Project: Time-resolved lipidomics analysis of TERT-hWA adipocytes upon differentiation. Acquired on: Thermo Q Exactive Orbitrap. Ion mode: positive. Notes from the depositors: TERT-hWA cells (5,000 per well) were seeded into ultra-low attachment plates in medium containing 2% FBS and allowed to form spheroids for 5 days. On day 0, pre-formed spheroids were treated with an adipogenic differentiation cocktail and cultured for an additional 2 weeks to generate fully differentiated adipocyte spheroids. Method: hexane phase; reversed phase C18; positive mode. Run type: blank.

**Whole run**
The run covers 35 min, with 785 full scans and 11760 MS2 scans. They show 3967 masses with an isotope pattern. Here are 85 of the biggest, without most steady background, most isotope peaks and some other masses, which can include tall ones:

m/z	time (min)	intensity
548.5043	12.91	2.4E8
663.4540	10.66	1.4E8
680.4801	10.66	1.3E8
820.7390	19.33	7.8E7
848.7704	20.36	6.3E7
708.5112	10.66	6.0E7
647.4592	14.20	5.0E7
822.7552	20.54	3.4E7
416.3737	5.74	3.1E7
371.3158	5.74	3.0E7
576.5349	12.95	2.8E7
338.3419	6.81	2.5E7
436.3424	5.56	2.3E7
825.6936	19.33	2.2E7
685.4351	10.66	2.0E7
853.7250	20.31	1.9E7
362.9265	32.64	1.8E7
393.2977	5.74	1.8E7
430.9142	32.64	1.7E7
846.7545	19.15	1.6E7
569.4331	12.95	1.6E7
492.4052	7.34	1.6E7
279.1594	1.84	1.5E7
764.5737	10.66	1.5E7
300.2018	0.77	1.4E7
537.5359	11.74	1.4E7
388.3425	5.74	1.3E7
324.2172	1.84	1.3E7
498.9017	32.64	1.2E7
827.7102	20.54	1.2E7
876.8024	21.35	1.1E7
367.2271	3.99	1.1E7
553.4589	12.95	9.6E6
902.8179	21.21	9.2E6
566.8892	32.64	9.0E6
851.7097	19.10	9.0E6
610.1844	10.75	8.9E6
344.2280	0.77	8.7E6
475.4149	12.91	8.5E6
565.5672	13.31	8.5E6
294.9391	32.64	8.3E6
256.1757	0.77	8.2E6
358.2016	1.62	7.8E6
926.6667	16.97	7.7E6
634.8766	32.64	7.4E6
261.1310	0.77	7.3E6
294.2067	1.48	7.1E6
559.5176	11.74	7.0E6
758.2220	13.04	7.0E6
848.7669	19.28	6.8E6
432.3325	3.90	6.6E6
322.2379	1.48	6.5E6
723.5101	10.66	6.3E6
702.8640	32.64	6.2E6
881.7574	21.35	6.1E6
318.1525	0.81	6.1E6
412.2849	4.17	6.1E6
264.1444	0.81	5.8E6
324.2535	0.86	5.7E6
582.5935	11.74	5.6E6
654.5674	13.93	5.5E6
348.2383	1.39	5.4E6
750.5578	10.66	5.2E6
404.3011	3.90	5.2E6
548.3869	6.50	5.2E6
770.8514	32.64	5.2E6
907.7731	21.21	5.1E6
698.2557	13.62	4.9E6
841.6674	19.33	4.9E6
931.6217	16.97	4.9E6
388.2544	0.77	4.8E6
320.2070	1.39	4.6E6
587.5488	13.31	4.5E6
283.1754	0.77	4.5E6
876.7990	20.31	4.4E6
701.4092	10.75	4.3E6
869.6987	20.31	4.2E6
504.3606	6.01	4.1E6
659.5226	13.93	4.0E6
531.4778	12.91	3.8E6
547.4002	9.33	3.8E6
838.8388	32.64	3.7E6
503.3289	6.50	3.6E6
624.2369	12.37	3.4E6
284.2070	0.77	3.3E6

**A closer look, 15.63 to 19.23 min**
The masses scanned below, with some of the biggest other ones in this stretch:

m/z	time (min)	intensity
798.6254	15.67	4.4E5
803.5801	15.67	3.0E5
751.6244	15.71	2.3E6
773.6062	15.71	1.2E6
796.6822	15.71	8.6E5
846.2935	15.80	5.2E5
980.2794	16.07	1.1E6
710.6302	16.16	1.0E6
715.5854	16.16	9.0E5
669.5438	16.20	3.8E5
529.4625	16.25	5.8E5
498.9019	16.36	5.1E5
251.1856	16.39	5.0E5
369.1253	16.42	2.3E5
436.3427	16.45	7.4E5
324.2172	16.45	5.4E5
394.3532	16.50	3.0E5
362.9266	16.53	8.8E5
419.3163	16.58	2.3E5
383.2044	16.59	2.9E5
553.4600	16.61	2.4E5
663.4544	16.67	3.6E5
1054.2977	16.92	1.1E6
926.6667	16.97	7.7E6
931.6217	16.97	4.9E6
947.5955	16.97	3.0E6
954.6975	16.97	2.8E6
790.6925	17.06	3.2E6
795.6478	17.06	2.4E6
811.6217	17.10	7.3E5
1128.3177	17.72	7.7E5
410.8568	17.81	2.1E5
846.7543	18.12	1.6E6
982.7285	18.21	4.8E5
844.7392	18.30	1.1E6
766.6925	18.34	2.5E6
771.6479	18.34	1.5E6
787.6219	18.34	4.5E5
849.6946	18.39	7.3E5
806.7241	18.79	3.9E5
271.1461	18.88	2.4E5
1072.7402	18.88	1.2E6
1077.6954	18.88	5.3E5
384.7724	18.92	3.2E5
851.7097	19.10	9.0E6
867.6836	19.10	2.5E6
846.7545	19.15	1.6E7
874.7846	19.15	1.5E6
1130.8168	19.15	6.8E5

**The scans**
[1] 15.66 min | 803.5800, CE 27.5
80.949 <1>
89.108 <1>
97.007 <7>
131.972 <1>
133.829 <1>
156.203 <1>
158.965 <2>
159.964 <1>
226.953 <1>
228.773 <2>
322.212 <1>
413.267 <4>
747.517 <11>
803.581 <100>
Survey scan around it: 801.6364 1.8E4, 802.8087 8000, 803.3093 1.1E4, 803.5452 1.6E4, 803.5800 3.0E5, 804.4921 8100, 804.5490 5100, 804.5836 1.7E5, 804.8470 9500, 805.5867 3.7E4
Mass differences fit C4H8 to 747.517. Small ions: 89.108 C4H13N2+.

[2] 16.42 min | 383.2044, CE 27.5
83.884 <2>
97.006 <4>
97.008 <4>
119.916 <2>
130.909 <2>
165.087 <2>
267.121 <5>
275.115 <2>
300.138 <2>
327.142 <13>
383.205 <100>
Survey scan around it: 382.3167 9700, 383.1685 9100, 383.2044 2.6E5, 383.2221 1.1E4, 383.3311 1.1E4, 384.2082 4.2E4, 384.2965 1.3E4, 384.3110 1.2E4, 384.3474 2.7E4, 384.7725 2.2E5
Tentatively Tributyl citrate, CCCCOC(=O)CC(O)(CC(=O)OCCCC)C(=O)OCCCC (C18H32O7, [M+Na]+). Estimated probability 0.63. Likely class: Carboxylic acids and derivatives. A better scan would help confirm this.
Possible structures for C18H32O7 [M+Na]+ (probability):
- Tributyl citrate, CCCCOC(=O)CC(O)(CC(=O)OCCCC)C(=O)OCCCC 0.63
- tris(2-methylpropyl) 2-hydroxypropane-1,2,3-tricarboxylate, CC(C)COC(=O)CC(O)(CC(=O)OCC(C)C)C(=O)OCC(C)C 0.13
- dibutyl 2-(1-butylperoxyethenyl)-2-hydroxybutanedioate, C=C(OOCCCC)C(O)(CC(=O)OCCCC)C(=O)OCCCC 0.04
- other 0.20

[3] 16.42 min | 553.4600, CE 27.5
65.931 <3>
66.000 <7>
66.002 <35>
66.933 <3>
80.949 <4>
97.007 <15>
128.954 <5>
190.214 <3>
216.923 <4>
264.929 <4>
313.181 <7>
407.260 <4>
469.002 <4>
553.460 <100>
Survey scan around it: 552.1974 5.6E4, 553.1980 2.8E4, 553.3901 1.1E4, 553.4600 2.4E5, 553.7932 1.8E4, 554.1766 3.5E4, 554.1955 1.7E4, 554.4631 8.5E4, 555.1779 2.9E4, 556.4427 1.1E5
Composition C35H62NaO3+; not identified further. This ion alone may not settle the call.

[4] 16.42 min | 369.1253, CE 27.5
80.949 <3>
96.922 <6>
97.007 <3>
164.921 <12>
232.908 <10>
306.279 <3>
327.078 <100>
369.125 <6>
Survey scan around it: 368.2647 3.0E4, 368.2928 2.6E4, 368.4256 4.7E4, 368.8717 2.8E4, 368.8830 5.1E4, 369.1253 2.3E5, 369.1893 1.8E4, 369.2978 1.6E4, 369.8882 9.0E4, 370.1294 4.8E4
C21H22O4P+; most likely C21H21O4P as [M+H]+. No structure assigned. A better scan would help confirm this. Estimated probability 0.91.
Possible structures for C21H21O4P [M+H]+ (probability):
- 2-Isopropylphenyl diphenyl phosphate, CC(C)c1ccccc1OP(=O)(Oc1ccccc1)Oc1ccccc1 0.22
- diphenyl (4-propan-2-ylphenyl) phosphate, CC(C)c1ccc(OP(=O)(Oc2ccccc2)Oc2ccccc2)cc1 0.06
- other 0.72

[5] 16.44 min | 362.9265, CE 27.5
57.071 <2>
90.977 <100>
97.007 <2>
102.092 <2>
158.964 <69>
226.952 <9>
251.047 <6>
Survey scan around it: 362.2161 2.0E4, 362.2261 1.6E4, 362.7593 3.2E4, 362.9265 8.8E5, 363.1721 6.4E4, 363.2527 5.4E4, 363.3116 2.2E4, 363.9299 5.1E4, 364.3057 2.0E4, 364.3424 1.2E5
Likely salt cluster ion. Estimated probability 0.94.

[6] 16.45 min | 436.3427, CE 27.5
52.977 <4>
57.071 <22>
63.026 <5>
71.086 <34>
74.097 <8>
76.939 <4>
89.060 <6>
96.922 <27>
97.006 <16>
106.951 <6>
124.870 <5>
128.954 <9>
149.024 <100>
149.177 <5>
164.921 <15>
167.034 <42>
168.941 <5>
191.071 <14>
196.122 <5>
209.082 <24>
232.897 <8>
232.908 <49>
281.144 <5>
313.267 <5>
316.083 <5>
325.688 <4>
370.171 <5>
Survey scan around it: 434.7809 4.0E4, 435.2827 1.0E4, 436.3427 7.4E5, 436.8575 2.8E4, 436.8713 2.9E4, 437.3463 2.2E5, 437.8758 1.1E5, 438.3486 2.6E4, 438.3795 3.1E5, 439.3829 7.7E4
Tentatively Diisononyl phthalate, CC(C)CCCCCCOC(=O)c1ccccc1C(=O)OCCCCCCC(C)C or a related isomer (C26H42O4, [M+NH4]+). Estimated probability 0.66.
Possible structures for C26H42O4 [M+NH4]+ (probability):
- Diisononyl phthalate, CC(C)CCCCCCOC(=O)c1ccccc1C(=O)OCCCCCCC(C)C 0.26
- 3-O-pentadecyl 1-O-propyl benzene-1,3-dicarboxylate, CCCCCCCCCCCCCCCOC(=O)c1cccc(C(=O)OCCC)c1 0.03
- Dinonyl phthalate, CCCCCCCCCOC(=O)c1ccccc1C(=O)OCCCCCCCCC 0.03
- Octyl decyl phthalate, CCCCCCCCCCOC(=O)c1ccccc1C(=O)OCCCCCCCC 0.03
- other 0.65

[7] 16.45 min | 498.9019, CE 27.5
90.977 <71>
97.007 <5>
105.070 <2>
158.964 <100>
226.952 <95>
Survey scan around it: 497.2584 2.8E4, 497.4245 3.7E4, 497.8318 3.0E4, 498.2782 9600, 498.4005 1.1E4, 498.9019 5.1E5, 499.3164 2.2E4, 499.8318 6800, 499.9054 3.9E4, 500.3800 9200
Likely salt cluster ion. Estimated probability 0.96.

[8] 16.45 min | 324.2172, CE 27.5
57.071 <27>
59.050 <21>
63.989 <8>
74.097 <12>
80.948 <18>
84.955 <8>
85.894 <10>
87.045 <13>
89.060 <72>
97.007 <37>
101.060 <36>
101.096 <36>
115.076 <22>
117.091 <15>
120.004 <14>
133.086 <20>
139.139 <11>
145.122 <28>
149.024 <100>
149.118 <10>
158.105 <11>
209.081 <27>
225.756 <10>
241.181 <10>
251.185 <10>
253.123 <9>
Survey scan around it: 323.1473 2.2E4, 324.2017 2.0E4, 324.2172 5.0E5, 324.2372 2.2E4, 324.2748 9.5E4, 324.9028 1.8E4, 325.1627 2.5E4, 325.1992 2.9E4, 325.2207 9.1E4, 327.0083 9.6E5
Tentatively Dipentyl phthalate, CCCCCOC(=O)c1ccccc1C(=O)OCCCCC or a related isomer (C18H26O4, [M+NH4]+). Estimated probability 0.57.

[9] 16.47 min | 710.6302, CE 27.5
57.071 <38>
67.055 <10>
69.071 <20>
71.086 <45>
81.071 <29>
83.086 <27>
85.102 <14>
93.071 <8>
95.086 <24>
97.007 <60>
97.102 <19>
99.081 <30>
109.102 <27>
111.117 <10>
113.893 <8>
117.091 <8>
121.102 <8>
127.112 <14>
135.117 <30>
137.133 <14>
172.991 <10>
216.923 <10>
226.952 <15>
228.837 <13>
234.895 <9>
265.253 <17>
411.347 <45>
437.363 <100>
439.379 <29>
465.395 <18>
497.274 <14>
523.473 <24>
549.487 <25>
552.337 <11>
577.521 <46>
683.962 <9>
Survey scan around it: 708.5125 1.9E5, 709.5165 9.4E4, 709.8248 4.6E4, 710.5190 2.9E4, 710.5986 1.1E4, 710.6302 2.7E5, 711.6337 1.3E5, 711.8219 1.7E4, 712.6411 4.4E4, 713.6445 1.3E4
Level 3: TG 40:1 | C43H80O6 | [M+NH4]+. Sum composition; the individual chains are not resolved.

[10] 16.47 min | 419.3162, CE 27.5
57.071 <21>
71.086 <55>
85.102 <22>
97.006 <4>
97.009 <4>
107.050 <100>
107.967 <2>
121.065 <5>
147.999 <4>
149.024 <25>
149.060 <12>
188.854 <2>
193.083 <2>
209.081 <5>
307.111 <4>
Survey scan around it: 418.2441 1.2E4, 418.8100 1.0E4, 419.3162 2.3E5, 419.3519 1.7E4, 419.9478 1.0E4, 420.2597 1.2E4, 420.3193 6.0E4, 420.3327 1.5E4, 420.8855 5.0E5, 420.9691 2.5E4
C26H43O4+; most likely C26H42O4 as [M+H]+. No structure assigned. Estimated probability 0.98.

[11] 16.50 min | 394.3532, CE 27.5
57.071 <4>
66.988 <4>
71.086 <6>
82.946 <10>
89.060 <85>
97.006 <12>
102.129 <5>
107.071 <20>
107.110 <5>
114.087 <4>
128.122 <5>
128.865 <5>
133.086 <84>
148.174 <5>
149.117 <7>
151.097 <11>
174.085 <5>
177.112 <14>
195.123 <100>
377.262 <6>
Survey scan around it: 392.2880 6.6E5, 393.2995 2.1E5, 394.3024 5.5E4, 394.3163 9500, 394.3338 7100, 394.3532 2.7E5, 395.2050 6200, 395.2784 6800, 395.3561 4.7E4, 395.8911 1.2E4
C21H48NO5+; most likely C21H44O5 as [M+NH4]+. No structure assigned. Estimated probability 0.96. Likely class: Organooxygen compounds.
Possible structures for C21H44O5 [M+NH4]+ (probability):
- 2-[2-[2-(2-tridecoxyethoxy)ethoxy]ethoxy]ethanol, CCCCCCCCCCCCCOCCOCCOCCOCCO 0.13
- 2-[2-[2-(2-tridecan-7-yloxyethoxy)ethoxy]ethoxy]ethanol, CCCCCCC(CCCCCC)OCCOCCOCCOCCO 0.06
- CCCCCCCCCCCC(C)OCCOCCOCCOCCO (in silico) 0.04
- other 0.77

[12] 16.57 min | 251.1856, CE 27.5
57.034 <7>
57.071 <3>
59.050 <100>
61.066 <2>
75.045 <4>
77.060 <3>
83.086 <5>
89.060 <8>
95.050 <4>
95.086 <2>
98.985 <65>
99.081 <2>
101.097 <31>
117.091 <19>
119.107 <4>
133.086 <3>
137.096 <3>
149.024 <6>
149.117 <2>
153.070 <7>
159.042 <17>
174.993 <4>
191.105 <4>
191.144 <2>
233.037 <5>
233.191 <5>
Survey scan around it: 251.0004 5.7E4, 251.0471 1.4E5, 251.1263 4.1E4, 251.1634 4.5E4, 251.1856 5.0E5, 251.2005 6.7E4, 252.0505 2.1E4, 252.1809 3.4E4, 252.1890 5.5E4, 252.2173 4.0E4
C12H27O5+; most likely C12H26O5 as [M+H]+. No structure assigned. Estimated probability 0.98. Likely class: Organooxygen compounds.
Possible structures for C12H26O5 [M+H]+ (probability):
- Tetrapropylene glycol, CC(O)COC(C)COC(C)COC(C)CO 0.31
- 1-[2-[2-(2-hydroxypropoxy)propoxy]propoxy]propan-2-ol, CC(O)COCC(C)OCC(C)OCC(C)O 0.06
- 3-[3-[3-(3-hydroxypropoxy)propoxy]propoxy]propan-1-ol, OCCCOCCCOCCCOCCCO 0.05
- CC(O)COC(C)COCC(C)OCC(C)O 0.03
- other 0.55

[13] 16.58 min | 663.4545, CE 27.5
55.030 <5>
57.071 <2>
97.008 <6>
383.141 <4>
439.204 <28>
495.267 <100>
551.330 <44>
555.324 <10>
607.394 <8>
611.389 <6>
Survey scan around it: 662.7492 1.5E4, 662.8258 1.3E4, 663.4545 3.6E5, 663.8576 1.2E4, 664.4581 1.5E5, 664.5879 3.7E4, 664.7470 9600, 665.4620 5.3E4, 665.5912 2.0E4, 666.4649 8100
C42H63O4P, seen as [M+H]+. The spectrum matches Tris(2,4-di-tert-butylphenyl)phosphate, CC(C)(C)c1ccc(OP(=O)(Oc2ccc(C(C)(C)C)cc2C(C)(C)C)Oc2ccc(C(C)(C)C)cc2C(C)(C)C)c(C(C)(C)C)c1 (MSI level 2). Belongs to Organic acids and derivatives > Organic phosphoric acids and derivatives.

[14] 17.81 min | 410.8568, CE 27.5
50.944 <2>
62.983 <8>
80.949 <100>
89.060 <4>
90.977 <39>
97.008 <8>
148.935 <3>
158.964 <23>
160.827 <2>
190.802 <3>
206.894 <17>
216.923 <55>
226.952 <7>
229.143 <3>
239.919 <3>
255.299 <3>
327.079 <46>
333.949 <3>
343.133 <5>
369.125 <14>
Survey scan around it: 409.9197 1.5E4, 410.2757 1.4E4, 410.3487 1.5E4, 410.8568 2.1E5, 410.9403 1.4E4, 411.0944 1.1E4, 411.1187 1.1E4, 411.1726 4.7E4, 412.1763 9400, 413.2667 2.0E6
Likely salt cluster ion: C4H4O8Cl2Na7+. Estimated probability 0.89.

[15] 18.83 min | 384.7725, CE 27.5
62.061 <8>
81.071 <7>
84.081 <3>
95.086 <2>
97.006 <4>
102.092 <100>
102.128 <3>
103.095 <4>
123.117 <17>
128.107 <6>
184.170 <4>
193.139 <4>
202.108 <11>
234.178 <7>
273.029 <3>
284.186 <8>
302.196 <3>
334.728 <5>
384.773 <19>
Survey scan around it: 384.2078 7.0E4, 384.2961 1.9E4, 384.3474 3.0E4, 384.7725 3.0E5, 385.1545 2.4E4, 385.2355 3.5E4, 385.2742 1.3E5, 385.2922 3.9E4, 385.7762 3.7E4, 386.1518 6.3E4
Small ions: 128.107 C7H14NO+, 123.117 C9H15+, 102.092 C5H12NO+.

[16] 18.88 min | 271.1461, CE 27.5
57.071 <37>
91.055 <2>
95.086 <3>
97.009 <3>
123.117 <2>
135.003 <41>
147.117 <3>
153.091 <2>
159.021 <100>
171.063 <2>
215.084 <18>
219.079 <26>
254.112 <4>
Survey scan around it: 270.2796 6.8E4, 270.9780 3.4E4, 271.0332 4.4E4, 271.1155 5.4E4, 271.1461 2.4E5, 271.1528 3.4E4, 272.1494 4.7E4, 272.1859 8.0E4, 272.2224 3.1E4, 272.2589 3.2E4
Best ion formula, uncertain: C14H24O3P+. This spectrum alone may not be enough to confirm it. Estimated probability 0.70. The spectrum may be mixed.
Possible structures for C14H23O3P [M+H]+ (probability):
- (2,4-ditert-butylphenyl) dihydrogen phosphite, CC(C)(C)c1ccc(OP(O)O)c(C(C)(C)C)c1 0.23
- other 0.77

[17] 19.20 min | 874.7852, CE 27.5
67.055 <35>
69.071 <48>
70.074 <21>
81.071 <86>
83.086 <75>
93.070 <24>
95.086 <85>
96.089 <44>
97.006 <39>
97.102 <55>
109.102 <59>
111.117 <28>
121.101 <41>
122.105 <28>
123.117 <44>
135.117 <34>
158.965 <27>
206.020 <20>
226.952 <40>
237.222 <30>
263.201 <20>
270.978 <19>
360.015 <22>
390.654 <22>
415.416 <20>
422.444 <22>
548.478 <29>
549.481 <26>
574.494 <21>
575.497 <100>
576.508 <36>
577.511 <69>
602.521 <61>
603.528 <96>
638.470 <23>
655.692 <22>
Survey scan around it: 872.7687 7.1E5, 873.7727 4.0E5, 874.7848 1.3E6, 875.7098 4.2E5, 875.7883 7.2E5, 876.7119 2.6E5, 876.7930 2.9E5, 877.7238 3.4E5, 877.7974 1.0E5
Best ion formula, uncertain: C55H104NO6+.

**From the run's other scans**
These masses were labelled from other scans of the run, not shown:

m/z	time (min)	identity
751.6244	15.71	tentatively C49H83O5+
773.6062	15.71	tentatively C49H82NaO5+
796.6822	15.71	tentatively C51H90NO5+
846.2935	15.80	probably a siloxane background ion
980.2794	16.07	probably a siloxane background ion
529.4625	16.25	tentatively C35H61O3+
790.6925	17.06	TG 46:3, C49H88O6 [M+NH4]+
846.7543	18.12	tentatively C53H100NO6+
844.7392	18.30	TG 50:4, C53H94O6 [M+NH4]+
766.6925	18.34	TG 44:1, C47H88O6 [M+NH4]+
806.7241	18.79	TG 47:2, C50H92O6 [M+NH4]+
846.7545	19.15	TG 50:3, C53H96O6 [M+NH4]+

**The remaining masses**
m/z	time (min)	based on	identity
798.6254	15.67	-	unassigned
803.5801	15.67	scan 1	unassigned
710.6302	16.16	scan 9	TG 40:1, C43H80O6 [M+NH4]+
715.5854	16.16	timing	probably [M+Na]+ of the molecule that gives 710.6302 (TG 40:1)
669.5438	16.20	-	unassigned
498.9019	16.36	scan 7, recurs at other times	probably a salt cluster ion (perhaps background, or a peak's tail)
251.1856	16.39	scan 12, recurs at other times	probably C12H26O5 [M+H]+ (perhaps background, or a peak's tail)
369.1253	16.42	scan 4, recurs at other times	probably C21H21O4P [M+H]+ (perhaps background, or a peak's tail)
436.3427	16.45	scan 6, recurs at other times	tentatively Diisononyl phthalate or an isomer, C26H42O4 [M+NH4]+, usually a lab contaminant (perhaps background, or a peak's tail)
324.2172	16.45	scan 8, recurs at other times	tentatively Dipentyl phthalate or an isomer, C18H26O4 [M+NH4]+, usually a lab contaminant (perhaps background, or a peak's tail)
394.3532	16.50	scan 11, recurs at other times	probably C21H44O5 [M+NH4]+ (perhaps background, or a peak's tail)
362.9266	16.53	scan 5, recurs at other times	probably a salt cluster ion (perhaps background, or a peak's tail)
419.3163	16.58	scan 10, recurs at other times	probably C26H42O4 [M+H]+ (perhaps background, or a peak's tail)
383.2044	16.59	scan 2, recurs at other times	tentatively Tributyl citrate, C18H32O7 [M+Na]+, usually a lab contaminant (perhaps background, or a peak's tail)
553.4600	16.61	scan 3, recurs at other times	probably C35H62NaO3+ (perhaps background, or a peak's tail)
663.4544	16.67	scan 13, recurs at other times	putatively Tris(2,4-di-tert-butylphenyl)phosphate, C42H63O4P [M+H]+, usually a lab contaminant (perhaps background, or a peak's tail)
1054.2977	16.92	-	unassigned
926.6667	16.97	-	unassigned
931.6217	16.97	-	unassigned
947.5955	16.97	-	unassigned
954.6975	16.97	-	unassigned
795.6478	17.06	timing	probably [M+Na]+ of the molecule that gives 790.6925 (TG 46:3)
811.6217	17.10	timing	probably [M+K]+ of the molecule that gives 790.6925 (TG 46:3)
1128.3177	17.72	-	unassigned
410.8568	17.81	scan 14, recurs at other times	probably a salt cluster ion (perhaps background, or a peak's tail)
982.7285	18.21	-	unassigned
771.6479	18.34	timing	probably [M+Na]+ of the molecule that gives 766.6925 (TG 44:1)
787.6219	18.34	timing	probably [M+K]+ of the molecule that gives 766.6925 (TG 44:1)
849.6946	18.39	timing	probably [M+Na]+ of the molecule that gives 844.7392 (TG 50:4)
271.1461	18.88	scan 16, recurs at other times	tentatively C14H24O3P+ (the spectrum may be mixed) (perhaps background, or a peak's tail)
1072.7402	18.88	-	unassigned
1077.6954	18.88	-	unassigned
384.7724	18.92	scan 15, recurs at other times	unassigned (perhaps background, or a peak's tail)
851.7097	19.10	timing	probably [M+Na]+ of the molecule that gives 846.7545 (TG 50:3)
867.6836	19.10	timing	probably [M+K]+ of the molecule that gives 846.7545 (TG 50:3)
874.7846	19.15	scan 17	tentatively C55H104NO6+
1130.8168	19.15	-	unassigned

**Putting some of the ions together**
- At 16.16 min, 2 masses probably come from one molecule, TG 40:1 (C43H80O6): 710.6302 [M+NH4]+ and 715.5854 [M+Na]+.
- At 17.06 min, 3 masses probably come from one molecule, TG 46:3 (C49H88O6): 790.6925 [M+NH4]+, 795.6478 [M+Na]+ and 811.6217 [M+K]+.
- At 18.30 min, 2 masses probably come from one molecule, TG 50:4 (C53H94O6): 844.7392 [M+NH4]+ and 849.6946 [M+Na]+.
- At 18.34 min, 3 masses probably come from one molecule, TG 44:1 (C47H88O6): 766.6925 [M+NH4]+, 771.6479 [M+Na]+ and 787.6219 [M+K]+.
- At 19.15 min, 3 masses probably come from one molecule, TG 50:3 (C53H96O6): 846.7545 [M+NH4]+, 851.7097 [M+Na]+ and 867.6836 [M+K]+.